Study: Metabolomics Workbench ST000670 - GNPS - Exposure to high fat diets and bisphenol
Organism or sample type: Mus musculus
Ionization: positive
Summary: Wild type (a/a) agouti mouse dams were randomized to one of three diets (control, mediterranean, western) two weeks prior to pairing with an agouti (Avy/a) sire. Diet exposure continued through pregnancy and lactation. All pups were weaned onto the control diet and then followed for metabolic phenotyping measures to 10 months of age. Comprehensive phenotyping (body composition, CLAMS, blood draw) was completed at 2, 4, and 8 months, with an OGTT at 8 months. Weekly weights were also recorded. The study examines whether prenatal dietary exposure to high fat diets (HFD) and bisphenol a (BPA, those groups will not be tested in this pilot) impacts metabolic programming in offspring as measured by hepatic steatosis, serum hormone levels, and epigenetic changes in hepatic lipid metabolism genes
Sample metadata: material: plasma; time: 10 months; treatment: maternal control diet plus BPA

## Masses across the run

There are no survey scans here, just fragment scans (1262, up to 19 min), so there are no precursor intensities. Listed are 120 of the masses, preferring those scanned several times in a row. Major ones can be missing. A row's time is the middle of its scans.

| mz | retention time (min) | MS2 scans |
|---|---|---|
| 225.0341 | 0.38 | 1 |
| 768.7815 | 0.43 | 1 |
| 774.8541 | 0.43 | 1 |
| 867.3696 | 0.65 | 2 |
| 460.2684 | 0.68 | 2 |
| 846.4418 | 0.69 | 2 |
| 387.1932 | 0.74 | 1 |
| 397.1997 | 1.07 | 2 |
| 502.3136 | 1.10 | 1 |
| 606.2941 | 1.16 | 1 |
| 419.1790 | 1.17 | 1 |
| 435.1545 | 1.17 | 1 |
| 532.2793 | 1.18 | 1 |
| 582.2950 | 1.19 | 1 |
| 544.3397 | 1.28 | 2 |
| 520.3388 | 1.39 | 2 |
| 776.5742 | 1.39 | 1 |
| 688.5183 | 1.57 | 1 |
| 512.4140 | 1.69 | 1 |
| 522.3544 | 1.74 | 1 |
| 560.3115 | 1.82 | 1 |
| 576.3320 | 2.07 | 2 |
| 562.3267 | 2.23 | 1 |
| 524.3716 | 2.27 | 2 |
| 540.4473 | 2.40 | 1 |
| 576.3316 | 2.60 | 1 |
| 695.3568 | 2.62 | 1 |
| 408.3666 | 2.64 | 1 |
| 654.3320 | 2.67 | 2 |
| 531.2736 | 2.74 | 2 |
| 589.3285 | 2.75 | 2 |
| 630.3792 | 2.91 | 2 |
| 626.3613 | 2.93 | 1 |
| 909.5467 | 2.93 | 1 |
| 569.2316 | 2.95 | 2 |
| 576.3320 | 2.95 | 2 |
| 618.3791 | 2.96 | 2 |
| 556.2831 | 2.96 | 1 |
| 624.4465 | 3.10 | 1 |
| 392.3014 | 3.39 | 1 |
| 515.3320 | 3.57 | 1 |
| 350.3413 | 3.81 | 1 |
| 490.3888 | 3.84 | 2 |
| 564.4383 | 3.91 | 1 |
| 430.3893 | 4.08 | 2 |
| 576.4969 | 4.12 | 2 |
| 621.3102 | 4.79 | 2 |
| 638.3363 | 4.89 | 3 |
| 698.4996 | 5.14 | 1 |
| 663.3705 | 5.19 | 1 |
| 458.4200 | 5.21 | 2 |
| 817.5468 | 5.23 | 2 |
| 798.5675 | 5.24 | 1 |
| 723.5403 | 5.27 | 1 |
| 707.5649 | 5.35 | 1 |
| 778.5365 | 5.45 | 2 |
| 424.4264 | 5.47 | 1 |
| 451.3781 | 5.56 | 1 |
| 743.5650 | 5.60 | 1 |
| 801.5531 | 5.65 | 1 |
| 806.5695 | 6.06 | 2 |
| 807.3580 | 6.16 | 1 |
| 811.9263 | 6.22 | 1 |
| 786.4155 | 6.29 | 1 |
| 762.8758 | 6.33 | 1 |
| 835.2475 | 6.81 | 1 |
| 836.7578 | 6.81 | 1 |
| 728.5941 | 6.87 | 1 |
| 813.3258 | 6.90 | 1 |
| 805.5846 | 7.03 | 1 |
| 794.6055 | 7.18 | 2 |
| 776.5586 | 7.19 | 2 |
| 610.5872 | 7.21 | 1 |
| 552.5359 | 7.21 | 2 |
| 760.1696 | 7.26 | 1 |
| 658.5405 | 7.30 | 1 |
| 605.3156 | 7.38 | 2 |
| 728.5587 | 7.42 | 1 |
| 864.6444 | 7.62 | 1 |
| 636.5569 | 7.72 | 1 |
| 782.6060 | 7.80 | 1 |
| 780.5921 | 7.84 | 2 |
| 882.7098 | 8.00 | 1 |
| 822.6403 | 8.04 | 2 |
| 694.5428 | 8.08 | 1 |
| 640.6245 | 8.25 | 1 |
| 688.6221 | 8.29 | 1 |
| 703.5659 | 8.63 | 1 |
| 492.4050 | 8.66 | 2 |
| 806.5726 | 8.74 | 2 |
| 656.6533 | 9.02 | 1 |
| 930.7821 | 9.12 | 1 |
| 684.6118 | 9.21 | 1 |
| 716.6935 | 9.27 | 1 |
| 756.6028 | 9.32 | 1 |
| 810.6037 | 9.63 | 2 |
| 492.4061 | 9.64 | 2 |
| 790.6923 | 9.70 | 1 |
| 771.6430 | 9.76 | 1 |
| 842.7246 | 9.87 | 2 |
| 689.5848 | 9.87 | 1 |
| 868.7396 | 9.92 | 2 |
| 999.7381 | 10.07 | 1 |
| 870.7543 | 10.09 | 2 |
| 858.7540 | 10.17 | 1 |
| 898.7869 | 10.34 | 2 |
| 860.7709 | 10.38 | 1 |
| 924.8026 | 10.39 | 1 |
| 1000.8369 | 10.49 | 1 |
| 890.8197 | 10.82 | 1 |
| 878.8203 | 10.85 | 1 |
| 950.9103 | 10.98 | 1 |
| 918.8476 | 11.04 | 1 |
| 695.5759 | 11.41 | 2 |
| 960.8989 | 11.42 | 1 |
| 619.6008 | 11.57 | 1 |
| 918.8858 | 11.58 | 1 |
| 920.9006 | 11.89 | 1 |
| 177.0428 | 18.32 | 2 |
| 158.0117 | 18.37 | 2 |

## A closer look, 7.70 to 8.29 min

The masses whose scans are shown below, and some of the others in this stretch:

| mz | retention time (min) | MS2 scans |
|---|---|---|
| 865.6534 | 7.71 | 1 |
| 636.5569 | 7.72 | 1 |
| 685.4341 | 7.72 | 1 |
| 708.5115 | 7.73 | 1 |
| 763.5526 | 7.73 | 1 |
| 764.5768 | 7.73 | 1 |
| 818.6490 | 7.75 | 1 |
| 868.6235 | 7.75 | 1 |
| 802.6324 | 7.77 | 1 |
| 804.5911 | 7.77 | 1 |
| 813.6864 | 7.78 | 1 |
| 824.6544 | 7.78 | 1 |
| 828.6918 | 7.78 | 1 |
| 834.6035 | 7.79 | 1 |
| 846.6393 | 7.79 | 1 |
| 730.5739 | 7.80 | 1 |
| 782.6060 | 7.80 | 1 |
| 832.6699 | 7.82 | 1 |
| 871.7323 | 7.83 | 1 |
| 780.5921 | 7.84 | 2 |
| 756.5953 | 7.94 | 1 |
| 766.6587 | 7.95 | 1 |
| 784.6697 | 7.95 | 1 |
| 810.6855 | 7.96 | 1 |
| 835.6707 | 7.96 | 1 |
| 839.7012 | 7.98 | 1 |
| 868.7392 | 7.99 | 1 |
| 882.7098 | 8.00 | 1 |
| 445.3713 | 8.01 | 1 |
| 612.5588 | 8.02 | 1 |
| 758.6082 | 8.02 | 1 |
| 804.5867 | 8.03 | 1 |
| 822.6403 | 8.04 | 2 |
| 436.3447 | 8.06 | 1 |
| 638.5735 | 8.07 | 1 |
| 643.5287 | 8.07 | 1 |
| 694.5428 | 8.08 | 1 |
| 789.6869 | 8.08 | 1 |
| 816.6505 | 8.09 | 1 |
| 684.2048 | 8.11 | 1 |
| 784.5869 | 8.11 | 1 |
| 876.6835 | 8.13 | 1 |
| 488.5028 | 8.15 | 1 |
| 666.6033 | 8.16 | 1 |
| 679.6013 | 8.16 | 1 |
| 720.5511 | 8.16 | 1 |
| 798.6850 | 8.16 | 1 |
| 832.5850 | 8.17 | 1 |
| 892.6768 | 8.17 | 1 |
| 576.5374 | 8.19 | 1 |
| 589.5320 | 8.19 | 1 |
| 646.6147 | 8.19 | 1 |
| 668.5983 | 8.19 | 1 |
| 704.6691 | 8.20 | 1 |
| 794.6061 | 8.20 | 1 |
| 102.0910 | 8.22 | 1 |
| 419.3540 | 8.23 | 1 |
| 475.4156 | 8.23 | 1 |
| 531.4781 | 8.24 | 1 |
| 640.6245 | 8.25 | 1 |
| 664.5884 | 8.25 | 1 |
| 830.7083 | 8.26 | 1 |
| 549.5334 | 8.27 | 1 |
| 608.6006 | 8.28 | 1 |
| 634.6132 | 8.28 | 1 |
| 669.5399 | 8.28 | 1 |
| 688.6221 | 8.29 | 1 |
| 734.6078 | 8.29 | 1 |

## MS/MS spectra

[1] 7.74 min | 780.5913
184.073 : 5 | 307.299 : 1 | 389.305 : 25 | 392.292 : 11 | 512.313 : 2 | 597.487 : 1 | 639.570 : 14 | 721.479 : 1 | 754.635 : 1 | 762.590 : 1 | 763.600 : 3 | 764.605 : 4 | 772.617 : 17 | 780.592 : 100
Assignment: Composition C45H83NO7P+; not identified further. Likely class: Glycerophospholipids.

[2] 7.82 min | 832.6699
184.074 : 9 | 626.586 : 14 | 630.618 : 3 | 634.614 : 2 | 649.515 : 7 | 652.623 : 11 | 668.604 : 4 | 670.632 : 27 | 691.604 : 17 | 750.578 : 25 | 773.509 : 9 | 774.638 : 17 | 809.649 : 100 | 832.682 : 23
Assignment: Best ion formula, uncertain: C48H91NNaO8+. Another ion of the same compound would help confirm this.

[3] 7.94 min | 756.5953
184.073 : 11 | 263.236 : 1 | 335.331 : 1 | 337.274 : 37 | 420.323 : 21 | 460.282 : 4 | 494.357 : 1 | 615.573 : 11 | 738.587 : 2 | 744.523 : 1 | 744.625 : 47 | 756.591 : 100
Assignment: Neutral losses: C2H8NO4P to 615.573. Composition C43H83NO7P+; not identified further. Likely class: Glycerophospholipids.

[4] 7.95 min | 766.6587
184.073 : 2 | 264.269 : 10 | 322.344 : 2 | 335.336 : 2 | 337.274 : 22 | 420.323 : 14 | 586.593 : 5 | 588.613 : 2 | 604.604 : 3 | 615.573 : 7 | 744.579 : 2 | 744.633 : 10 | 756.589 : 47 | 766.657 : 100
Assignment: Best ion formula, uncertain: C46H88NO7+.

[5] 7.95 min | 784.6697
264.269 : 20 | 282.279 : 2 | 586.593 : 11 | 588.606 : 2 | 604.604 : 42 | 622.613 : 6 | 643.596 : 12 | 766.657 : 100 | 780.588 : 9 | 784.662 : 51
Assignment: Ion C46H90NO8+, likely [M+H]+ of C46H89NO8; structure open. Likely class: Sphingolipids.

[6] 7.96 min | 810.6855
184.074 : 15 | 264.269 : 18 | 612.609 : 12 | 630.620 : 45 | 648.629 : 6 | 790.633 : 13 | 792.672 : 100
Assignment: Neutral losses: H2O to 792.672, C6H12O6 to 630.620. A weak lead: HexCer 42:2;O2, C48H91NO8, [M+H]+.

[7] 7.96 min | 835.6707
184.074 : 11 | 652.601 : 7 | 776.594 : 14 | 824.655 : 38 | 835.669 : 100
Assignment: Neutral losses: C3H9N to 776.594. Composition C47H93N2NaO6P+; not identified further.

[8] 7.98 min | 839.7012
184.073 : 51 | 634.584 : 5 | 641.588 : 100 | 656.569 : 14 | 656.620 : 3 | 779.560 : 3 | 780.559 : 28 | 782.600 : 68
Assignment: Level 3: SM 44:3;O2 | C49H95N2O6P | [M+H]+.

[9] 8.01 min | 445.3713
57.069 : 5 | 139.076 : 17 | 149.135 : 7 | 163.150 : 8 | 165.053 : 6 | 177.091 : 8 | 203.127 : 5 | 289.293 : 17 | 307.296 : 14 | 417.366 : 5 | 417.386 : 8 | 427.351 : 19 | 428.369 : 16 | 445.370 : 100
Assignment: Composition C29H49O3+; not identified further. A better scan would help confirm this.

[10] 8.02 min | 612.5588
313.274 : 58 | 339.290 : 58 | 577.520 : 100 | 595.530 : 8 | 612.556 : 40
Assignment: DG 16:0_18:1, C37H70O5, [M+NH4]+; diacylglycerol by its class-specific fragments.

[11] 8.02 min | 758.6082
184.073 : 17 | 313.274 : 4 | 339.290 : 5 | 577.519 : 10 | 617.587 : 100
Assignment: Composition C43H85NO7P+; not identified further. Likely class: Glycerophospholipids.

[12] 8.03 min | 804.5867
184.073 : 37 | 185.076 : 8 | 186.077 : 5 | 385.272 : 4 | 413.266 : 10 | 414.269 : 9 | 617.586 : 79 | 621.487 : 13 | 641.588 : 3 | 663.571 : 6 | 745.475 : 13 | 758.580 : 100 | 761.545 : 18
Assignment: Neutral losses: CH2O2 to 758.580. Best ion formula, uncertain: C47H83NO7P+. A better scan would help confirm this.

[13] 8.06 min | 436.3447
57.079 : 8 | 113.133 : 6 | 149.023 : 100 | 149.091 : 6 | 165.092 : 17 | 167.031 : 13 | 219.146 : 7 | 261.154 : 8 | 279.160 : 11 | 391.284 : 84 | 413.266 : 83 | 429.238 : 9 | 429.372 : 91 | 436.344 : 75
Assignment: Neutral losses: C2H7N to 391.284. Ion C26H46NO4+, likely [M+NH4]+ of C26H42O4; structure open. Likely class: Benzene and substituted derivatives. A better scan would help confirm this.

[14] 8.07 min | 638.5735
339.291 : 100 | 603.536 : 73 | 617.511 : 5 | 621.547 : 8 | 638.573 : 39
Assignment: diacylglycerol; DG 18:1_18:1; C39H72O5; [M+NH4]+.

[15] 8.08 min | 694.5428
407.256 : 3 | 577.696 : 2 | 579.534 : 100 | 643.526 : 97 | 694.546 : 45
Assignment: Best ion formula, uncertain: C37H77NO8P+. A better scan would help confirm this.

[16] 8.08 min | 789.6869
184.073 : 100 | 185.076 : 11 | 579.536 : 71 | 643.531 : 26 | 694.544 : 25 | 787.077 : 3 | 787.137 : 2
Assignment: sphingomyelin; SM 40:0;O2; C45H93N2O6P; [M+H]+.

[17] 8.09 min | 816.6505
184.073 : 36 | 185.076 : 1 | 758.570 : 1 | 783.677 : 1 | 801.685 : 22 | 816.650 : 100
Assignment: Fragments are those of a phosphatidylcholine. Mass fits PC 38:1, C46H90NO8P, as [M+H]+.

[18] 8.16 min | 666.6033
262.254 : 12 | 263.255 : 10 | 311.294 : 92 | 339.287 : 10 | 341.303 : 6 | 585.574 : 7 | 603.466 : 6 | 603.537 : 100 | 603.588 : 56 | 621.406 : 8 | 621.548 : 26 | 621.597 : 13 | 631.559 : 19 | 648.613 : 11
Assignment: Ion C41H80NO5+, likely [M+NH4]+ of C41H76O5; structure open. Likely class: Glycerolipids.

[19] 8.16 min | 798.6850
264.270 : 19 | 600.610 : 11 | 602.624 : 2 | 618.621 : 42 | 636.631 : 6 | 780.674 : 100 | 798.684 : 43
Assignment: Ion C47H92NO8+, likely [M+H]+ of C47H91NO8; structure open. Likely class: Sphingolipids.

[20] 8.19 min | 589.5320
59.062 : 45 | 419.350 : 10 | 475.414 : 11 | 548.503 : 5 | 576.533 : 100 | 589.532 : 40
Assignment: Composition C37H69N2O3+; not identified further. Another ion of the same compound would help confirm this. Some main peaks are unassigned, so the spectrum may be mixed.

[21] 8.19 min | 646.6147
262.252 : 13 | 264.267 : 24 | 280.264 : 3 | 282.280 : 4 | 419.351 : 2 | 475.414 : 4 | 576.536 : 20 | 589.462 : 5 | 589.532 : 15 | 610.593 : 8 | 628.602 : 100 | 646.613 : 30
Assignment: Composition C42H80NO3+; not identified further. Likely class: Sphingolipids.

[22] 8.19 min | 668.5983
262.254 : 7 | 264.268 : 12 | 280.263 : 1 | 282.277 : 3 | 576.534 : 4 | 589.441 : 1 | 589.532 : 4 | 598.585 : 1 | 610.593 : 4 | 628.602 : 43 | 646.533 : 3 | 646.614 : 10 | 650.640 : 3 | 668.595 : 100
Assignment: Ion C42H79NNaO3+, likely [M+Na]+ of C42H79NO3; structure open. Likely class: Sphingolipids.

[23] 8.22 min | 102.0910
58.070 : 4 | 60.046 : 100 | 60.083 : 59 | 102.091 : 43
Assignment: Best ion formula, uncertain: C5H12NO+.

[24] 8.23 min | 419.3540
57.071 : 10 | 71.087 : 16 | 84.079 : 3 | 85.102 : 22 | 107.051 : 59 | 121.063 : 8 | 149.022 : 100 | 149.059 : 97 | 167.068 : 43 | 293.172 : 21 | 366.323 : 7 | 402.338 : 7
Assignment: Low-mass fragments fit 85.102 C6H13+, 71.087 C5H11+.

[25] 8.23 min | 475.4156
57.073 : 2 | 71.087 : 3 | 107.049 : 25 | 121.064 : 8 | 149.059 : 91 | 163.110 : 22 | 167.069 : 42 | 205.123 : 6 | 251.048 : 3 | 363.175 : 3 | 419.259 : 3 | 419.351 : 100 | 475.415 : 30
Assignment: Neutral losses: C4H8 to 419.351. [M+H]+ of C31H54O3; a weak lead is octadecyl 3-(3-tert-butyl-4-hydroxyphenyl)propanoate, CCCCCCCCCCCCCCCCCCOC(=O)CCc1ccc(O)c(C(C)(C)C)c1 or something close to it. Likely class: Fatty Acyls.

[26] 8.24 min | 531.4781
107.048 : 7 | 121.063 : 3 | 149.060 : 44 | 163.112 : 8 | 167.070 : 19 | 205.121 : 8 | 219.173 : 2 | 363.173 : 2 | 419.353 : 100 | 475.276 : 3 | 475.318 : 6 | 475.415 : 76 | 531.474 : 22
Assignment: Neutral losses: C4H8 to 475.415. Likely Irganox 1076, CCCCCCCCCCCCCCCCCCOC(=O)CCc1cc(C(C)(C)C)c(O)c(C(C)(C)C)c1 or a close isomer (C35H62O3, [M+H]+). Likely class: Fatty Acyls.

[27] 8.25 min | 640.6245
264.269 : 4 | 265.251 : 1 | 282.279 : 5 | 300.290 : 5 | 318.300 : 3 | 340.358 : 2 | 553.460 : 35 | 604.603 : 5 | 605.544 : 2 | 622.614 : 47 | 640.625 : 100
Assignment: Neutral losses: H2O to 622.614, 2 H2O to 604.603. Ion C40H82NO4+, likely [M+H]+ of C40H81NO4; structure open. Likely class: Sphingolipids.

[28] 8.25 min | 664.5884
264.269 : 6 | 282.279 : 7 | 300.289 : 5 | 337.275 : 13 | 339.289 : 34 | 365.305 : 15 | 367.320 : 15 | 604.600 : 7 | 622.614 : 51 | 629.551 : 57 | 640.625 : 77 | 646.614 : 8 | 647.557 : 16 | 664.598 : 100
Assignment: DG 38:3, C41H74O5, [M+NH4]+; diacylglycerol by its class-specific fragments.

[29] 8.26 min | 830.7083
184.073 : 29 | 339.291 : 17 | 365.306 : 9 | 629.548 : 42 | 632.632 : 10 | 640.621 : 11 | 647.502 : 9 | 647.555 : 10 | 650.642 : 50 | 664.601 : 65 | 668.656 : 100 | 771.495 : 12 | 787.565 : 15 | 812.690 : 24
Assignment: Ion C48H96NO9+, likely [M+H]+ of C48H95NO9; structure open.

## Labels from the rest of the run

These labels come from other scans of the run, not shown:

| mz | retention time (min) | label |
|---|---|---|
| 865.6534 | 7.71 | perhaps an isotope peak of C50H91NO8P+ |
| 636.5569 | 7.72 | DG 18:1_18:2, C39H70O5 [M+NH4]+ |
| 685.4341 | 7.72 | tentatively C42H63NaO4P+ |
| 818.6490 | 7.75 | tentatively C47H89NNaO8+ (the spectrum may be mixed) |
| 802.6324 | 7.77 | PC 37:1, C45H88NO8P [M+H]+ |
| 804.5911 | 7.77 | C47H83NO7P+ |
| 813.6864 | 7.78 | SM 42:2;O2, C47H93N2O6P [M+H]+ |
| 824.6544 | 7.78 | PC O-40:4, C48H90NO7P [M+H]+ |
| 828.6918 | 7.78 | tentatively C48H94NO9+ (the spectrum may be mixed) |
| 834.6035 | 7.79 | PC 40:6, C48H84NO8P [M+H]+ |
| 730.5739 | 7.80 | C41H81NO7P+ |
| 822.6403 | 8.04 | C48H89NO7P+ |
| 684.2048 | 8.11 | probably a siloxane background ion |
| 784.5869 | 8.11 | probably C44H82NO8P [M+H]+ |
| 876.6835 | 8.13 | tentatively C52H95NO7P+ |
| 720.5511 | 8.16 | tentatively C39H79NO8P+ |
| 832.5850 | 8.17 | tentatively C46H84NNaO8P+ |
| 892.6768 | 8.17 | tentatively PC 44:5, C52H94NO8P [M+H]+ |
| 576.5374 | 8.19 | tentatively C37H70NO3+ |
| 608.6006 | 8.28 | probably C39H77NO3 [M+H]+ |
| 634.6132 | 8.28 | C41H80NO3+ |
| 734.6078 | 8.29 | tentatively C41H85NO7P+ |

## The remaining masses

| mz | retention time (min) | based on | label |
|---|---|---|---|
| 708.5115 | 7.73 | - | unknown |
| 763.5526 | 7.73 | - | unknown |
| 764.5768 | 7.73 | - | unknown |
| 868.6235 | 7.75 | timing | probably [M+2Na-H]+ of the molecule that gives 824.6544 (PC O-40:4) |
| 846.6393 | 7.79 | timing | probably [M+Na]+ of the molecule that gives 824.6544 (PC O-40:4) |
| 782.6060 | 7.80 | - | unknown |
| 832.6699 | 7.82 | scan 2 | tentatively C48H91NNaO8+ |
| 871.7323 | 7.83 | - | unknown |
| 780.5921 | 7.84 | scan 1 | C45H83NO7P+ |
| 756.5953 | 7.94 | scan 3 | C43H83NO7P+ |
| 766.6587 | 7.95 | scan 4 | tentatively C46H88NO7+ |
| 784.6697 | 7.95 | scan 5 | probably C46H89NO8 [M+H]+ |
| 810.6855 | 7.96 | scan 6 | tentatively HexCer 42:2;O2, C48H91NO8 [M+H]+ |
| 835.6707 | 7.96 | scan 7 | probably C47H93N2NaO6P+ |
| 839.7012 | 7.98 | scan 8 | SM 44:3;O2, C49H95N2O6P [M+H]+ |
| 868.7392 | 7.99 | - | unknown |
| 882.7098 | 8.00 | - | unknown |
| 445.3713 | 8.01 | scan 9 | probably C29H49O3+ |
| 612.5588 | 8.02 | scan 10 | DG 16:0_18:1, C37H70O5 [M+NH4]+ |
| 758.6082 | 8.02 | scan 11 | C43H85NO7P+ |
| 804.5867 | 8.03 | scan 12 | tentatively C47H83NO7P+ |
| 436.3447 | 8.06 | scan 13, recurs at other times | probably C26H42O4 [M+NH4]+ (perhaps background, or a peak's tail) |
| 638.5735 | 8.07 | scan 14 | DG 18:1_18:1, C39H72O5 [M+NH4]+ |
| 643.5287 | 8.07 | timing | probably [M+Na]+ of the molecule that gives 638.5735 (DG 18:1_18:1) |
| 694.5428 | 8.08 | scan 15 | tentatively C37H77NO8P+ |
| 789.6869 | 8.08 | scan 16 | SM 40:0;O2, C45H93N2O6P [M+H]+ |
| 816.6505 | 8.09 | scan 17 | PC 38:1, C46H90NO8P [M+H]+ |
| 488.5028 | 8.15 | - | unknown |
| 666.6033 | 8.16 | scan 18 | probably C41H76O5 [M+NH4]+ |
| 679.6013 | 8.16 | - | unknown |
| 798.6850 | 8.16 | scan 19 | probably C47H91NO8 [M+H]+ |
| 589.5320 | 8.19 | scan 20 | probably C37H69N2O3+ (the spectrum may be mixed) |
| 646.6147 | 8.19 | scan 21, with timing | probably [M+H]+ of the molecule that gives 668.5983 (C42H79NO3) |
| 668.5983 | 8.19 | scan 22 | probably C42H79NO3 [M+Na]+ |
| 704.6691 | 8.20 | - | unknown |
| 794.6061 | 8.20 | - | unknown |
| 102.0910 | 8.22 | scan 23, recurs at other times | tentatively C5H12NO+ (perhaps background, or a peak's tail) |
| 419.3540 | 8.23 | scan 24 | unknown |
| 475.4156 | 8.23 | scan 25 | tentatively octadecyl 3-(3-tert-butyl-4-hydroxyphenyl)propanoate or an isomer, C31H54O3 [M+H]+, usually a lab contaminant |
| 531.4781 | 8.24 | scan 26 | likely Irganox 1076 or an isomer, C35H62O3 [M+H]+, usually a lab contaminant |
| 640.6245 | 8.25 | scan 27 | probably C40H81NO4 [M+H]+ |
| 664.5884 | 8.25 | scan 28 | DG 38:3, C41H74O5 [M+NH4]+ |
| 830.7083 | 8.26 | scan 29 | probably C48H95NO9 [M+H]+ |
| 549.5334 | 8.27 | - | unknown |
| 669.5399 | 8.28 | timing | probably [M+Na]+ of the molecule that gives 664.5884 (DG 38:3) |
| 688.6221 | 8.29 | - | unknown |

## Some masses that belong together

- At 7.78 min, 3 masses probably come from one molecule, PC O-40:4 (C48H90NO7P): 824.6544 [M+H]+, 846.6393 [M+Na]+ and 868.6235 [M+2Na-H]+.
- At 8.07 min, 2 masses probably come from one molecule, DG 18:1_18:1 (C39H72O5): 638.5735 [M+NH4]+ and 643.5287 [M+Na]+.
- At 8.19 min, 2 masses probably come from one molecule, C42H79NO3: 668.5983 [M+Na]+ and 646.6147 [M+H]+.
- At 8.25 min, 2 masses probably come from one molecule, DG 38:3 (C41H74O5): 664.5884 [M+NH4]+ and 669.5399 [M+Na]+.